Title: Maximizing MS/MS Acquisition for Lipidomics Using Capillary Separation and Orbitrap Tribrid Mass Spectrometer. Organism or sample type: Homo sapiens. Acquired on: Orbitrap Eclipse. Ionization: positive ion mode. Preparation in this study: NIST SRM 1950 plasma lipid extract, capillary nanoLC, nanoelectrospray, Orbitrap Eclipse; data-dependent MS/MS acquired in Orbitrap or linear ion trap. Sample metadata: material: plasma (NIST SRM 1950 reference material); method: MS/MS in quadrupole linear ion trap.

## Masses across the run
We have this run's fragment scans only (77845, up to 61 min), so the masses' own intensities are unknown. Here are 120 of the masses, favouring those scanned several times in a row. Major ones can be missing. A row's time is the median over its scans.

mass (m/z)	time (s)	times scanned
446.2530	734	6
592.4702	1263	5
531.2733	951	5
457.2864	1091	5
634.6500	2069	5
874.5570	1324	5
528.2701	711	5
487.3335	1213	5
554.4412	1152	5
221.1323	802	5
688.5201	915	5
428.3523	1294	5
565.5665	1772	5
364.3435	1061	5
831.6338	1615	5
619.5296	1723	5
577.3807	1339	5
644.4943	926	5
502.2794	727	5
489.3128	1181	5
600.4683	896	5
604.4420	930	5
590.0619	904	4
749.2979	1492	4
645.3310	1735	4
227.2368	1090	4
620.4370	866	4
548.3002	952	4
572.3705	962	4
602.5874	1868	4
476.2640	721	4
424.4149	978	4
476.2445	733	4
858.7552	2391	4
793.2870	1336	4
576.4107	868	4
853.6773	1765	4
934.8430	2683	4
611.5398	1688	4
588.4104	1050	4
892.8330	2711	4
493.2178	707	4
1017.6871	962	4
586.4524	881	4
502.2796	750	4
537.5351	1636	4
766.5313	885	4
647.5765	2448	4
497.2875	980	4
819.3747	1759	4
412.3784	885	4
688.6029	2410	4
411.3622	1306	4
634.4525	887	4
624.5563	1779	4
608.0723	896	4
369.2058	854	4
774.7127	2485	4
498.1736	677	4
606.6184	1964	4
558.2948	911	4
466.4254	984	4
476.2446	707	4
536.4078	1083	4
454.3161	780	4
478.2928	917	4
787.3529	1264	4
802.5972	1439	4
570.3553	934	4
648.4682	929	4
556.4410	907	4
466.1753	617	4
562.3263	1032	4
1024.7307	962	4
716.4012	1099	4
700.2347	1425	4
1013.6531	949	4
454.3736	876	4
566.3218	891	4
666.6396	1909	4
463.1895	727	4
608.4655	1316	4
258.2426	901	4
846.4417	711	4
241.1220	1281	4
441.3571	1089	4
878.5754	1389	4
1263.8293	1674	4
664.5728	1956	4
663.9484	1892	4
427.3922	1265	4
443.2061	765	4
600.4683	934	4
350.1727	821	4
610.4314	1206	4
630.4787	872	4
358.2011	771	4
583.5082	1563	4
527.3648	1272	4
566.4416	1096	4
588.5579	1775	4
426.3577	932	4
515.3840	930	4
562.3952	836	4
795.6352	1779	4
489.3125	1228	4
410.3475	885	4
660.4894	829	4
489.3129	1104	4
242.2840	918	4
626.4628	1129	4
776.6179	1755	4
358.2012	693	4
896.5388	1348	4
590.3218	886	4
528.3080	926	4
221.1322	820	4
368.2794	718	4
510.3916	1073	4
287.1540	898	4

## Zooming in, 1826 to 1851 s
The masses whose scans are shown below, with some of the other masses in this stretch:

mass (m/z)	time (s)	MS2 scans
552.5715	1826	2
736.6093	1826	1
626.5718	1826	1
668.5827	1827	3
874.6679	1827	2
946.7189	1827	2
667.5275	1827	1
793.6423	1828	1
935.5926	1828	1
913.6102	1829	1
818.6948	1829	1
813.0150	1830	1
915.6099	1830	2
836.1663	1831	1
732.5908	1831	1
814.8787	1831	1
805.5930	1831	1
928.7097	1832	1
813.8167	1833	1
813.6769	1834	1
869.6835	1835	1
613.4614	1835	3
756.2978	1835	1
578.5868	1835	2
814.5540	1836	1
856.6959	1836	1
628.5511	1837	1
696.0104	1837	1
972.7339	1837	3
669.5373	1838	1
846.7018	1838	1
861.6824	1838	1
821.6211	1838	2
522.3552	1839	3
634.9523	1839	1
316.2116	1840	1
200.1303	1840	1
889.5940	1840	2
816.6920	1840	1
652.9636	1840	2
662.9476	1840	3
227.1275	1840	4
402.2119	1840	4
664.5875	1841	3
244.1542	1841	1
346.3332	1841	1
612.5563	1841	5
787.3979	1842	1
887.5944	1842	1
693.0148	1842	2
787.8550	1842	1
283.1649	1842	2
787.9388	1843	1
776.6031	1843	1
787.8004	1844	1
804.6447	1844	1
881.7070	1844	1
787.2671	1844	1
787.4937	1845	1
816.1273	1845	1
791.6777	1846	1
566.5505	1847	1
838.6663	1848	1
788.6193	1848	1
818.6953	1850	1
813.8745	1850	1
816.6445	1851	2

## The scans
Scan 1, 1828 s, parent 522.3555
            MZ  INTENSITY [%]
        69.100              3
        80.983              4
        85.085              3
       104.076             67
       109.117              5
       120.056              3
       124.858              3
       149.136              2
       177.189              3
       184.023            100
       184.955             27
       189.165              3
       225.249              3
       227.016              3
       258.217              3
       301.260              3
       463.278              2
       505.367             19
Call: Best ion formula, uncertain: C26H53NO7P+.

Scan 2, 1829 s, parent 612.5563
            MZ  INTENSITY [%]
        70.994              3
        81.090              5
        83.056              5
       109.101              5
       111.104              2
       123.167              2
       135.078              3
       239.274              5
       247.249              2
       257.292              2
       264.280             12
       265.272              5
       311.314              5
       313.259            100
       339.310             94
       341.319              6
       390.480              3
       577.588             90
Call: Best ion formula, uncertain: C37H74NO5+.

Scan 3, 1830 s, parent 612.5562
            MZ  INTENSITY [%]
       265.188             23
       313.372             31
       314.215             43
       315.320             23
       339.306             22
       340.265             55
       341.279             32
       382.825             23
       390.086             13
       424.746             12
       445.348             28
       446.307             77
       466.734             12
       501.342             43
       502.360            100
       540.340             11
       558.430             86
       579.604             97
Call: Best ion formula, uncertain: C37H74NO5+. Much of the strong signal is not assigned to this ion.

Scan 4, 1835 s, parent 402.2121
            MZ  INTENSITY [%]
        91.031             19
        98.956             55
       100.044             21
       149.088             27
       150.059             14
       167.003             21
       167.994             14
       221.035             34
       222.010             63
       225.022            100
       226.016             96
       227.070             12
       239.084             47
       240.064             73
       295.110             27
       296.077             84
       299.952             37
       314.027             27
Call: Reads as siloxane background ion. This scan alone may not settle the call. Estimated probability 0.93.

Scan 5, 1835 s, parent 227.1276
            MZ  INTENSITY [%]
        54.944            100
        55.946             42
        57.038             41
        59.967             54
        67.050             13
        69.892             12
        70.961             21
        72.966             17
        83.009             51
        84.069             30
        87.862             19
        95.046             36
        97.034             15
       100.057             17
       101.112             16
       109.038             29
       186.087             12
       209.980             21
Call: The ion is C12H19O4+. This scan alone may not settle the call. Much of the strong signal is not assigned to this ion.

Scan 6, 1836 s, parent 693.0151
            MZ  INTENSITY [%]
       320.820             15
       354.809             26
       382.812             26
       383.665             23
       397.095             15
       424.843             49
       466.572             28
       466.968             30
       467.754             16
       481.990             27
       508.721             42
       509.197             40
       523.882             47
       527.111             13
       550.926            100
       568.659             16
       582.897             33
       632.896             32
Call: Reads as inorganic or metal-containing ion. Estimated probability 0.65.

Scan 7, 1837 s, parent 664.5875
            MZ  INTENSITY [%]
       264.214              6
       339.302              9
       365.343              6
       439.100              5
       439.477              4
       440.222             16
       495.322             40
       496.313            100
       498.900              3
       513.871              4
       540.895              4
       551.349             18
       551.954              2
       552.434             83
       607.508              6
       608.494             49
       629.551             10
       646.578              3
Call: Best ion formula, uncertain: C41H78NO5+. Much of the strong signal is not assigned to this ion.

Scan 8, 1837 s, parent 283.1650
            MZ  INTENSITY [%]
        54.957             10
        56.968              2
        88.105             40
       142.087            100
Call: Best ion formula, uncertain: C14H23N2O4+. This scan alone may not settle the call.

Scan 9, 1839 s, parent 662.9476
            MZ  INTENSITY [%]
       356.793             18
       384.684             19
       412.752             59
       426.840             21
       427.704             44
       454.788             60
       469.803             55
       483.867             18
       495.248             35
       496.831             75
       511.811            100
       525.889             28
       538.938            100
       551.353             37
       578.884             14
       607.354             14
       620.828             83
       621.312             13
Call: Reads as inorganic or metal-containing ion. Estimated probability 0.65.

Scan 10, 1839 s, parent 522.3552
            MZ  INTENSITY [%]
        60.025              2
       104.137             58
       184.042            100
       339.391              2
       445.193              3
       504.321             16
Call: Best ion formula, uncertain: C26H53NO7P+. This scan alone may not settle the call.

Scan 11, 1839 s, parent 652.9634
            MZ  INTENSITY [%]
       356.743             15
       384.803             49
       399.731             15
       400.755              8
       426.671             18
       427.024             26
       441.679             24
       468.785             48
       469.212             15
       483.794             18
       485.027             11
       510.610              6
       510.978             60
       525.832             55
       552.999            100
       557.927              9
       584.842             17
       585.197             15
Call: Reads as inorganic or metal-containing ion. Estimated probability 0.65.

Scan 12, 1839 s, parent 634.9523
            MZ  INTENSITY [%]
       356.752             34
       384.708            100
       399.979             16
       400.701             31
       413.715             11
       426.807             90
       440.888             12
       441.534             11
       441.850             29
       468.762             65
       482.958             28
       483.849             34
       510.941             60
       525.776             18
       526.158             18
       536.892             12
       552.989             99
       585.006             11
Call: Reads as inorganic or metal-containing ion. Estimated probability 0.65.

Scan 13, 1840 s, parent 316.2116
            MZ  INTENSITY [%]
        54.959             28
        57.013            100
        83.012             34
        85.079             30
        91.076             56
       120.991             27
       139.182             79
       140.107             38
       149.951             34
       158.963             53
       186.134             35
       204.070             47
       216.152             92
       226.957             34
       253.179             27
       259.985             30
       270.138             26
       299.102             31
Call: Best ion formula, uncertain: C16H30NO5+. Much of the strong signal is not assigned to this ion.

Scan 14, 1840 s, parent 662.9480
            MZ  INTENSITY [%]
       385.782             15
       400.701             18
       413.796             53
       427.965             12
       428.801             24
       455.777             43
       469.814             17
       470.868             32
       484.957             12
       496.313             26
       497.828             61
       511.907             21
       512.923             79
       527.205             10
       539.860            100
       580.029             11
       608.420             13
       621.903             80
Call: Reads as inorganic or metal-containing ion. Estimated probability 0.65.

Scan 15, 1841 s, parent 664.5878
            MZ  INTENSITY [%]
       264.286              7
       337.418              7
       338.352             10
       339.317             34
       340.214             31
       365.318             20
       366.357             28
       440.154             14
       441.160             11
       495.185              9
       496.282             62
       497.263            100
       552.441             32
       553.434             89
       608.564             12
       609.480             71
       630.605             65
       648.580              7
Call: Best ion formula, uncertain: C41H78NO5+. This scan alone may not settle the call. Much of the strong signal is not assigned to this ion.

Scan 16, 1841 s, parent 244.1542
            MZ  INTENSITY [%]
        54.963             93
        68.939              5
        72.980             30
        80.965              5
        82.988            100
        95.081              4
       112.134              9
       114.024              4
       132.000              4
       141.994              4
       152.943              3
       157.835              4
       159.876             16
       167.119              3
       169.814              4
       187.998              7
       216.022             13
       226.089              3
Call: Best ion formula, uncertain: C12H22NO4+. This scan alone may not settle the call. Much of the strong signal is not assigned to this ion.

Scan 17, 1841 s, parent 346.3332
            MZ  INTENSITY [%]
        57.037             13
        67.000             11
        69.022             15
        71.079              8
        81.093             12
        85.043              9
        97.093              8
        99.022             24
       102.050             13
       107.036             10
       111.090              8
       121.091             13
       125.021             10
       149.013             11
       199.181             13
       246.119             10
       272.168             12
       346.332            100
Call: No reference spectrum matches. No confident formula.

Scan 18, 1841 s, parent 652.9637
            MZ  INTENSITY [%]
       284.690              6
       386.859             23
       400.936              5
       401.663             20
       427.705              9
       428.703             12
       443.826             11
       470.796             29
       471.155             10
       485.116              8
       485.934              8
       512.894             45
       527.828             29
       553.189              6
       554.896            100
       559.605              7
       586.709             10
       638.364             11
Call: Reads as inorganic or metal-containing ion. Estimated probability 0.65.

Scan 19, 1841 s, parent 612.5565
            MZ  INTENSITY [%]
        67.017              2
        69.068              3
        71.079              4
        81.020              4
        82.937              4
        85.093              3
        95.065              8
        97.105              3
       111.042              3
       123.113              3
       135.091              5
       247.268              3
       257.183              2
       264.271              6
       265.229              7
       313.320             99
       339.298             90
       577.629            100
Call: Best ion formula, uncertain: C37H74NO5+. Much of the strong signal is not assigned to this ion.

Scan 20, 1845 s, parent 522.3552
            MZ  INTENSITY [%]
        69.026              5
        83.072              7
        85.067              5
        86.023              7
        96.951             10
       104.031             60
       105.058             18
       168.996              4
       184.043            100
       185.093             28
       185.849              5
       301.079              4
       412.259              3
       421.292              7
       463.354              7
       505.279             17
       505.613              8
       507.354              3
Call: Best ion formula, uncertain: C26H53NO7P+. Estimated probability 0.57.
Annotated peaks: 86.023 C3H4NO2+; 185.093 C6H18O4P+; 463.354 C25H52O5P+ loss of CHNO2

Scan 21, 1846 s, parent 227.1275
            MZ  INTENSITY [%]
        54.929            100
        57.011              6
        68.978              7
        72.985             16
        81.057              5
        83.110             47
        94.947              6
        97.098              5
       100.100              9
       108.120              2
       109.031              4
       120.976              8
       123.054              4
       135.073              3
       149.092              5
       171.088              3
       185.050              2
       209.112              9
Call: Best ion formula, uncertain: C12H19O4+. This scan alone may not settle the call. Much of the strong signal is not assigned to this ion.

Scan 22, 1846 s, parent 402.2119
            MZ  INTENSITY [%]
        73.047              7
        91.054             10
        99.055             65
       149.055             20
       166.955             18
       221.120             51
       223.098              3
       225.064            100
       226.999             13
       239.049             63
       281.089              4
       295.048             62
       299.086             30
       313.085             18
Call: Reads as siloxane background ion. This scan alone may not settle the call. Estimated probability 0.93.

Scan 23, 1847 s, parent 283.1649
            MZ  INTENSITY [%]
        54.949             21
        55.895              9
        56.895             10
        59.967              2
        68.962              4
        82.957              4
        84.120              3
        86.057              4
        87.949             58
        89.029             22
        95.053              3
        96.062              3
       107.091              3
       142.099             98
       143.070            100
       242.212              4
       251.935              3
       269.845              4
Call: Best ion formula, uncertain: C14H23N2O4+. This scan alone may not settle the call. Estimated probability 0.71.
Annotated peaks: 143.070 C7H11O3+
Candidates for C7H11NO2 [2M+H]+, with the chance of each: 1-morpholin-4-ylprop-2-en-1-one, C=CC(=O)N1CCOCC1: 0.24; not listed: 0.76

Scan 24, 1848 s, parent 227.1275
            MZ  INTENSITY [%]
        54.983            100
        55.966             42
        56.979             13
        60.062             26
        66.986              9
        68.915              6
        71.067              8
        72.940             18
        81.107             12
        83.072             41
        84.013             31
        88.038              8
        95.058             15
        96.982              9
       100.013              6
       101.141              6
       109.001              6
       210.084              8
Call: The ion is C12H19O4+. This scan alone may not settle the call. Much of the strong signal is not assigned to this ion.

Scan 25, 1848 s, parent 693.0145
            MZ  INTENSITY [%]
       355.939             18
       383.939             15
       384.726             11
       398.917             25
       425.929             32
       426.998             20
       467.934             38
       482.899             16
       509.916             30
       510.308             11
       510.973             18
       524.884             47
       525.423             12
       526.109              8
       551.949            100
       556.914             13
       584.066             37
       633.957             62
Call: Reads as inorganic or metal-containing ion. Estimated probability 0.65.

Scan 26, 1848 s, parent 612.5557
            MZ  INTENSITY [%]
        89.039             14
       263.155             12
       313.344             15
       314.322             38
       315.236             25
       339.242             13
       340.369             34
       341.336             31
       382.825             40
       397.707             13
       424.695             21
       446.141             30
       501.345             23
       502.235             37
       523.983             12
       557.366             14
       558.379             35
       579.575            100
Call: Best ion formula, uncertain: C37H74NO5+. This scan alone may not settle the call. Much of the strong signal is not assigned to this ion.

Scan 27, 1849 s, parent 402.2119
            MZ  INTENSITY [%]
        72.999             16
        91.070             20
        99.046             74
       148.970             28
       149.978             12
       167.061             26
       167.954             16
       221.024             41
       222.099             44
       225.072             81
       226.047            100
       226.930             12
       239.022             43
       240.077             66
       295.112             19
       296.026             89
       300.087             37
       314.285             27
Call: Reads as siloxane background ion. This scan alone may not settle the call. Estimated probability 0.93.

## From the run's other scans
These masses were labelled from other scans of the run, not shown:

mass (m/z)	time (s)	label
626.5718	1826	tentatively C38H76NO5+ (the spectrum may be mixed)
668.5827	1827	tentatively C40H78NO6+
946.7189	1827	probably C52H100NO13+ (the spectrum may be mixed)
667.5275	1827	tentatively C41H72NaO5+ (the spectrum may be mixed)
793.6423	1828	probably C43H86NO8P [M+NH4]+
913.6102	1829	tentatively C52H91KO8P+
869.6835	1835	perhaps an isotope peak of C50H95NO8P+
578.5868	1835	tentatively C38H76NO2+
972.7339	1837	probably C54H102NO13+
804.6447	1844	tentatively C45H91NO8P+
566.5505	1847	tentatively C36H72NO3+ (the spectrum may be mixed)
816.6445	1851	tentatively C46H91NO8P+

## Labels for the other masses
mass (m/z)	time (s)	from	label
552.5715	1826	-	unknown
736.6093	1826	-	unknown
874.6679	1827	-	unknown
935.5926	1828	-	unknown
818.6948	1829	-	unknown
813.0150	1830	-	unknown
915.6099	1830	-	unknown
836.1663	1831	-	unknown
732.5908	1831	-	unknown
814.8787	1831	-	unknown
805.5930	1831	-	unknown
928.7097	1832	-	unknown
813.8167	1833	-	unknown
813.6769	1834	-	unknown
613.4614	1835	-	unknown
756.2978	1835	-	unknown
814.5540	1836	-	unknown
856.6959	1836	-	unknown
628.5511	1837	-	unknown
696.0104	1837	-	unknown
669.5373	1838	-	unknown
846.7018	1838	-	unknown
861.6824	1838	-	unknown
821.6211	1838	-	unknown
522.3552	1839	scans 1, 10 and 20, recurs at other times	tentatively C26H53NO7P+ (perhaps background, or a peak's tail)
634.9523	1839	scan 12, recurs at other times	probably an inorganic or metal-containing ion (perhaps background, or a peak's tail)
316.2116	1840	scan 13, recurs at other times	tentatively C16H30NO5+ (the spectrum may be mixed) (perhaps background, or a peak's tail)
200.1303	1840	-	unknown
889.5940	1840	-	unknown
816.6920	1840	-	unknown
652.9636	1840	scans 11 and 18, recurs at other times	probably an inorganic or metal-containing ion (perhaps background, or a peak's tail)
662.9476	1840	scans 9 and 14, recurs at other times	probably an inorganic or metal-containing ion (perhaps background, or a peak's tail)
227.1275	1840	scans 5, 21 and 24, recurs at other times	probably C12H19O4+ (the spectrum may be mixed) (perhaps background, or a peak's tail)
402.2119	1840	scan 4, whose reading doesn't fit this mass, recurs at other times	unknown (perhaps background, or a peak's tail)
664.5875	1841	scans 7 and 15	tentatively C41H78NO5+ (the spectrum may be mixed)
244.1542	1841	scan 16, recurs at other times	tentatively C12H22NO4+ (the spectrum may be mixed) (perhaps background, or a peak's tail)
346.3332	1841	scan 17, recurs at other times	unknown (perhaps background, or a peak's tail)
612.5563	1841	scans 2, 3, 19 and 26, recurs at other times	tentatively C37H74NO5+ (perhaps background, or a peak's tail)
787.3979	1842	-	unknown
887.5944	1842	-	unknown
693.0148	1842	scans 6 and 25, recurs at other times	probably an inorganic or metal-containing ion (perhaps background, or a peak's tail)
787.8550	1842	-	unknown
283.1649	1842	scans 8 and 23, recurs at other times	tentatively C14H23N2O4+ (perhaps background, or a peak's tail)
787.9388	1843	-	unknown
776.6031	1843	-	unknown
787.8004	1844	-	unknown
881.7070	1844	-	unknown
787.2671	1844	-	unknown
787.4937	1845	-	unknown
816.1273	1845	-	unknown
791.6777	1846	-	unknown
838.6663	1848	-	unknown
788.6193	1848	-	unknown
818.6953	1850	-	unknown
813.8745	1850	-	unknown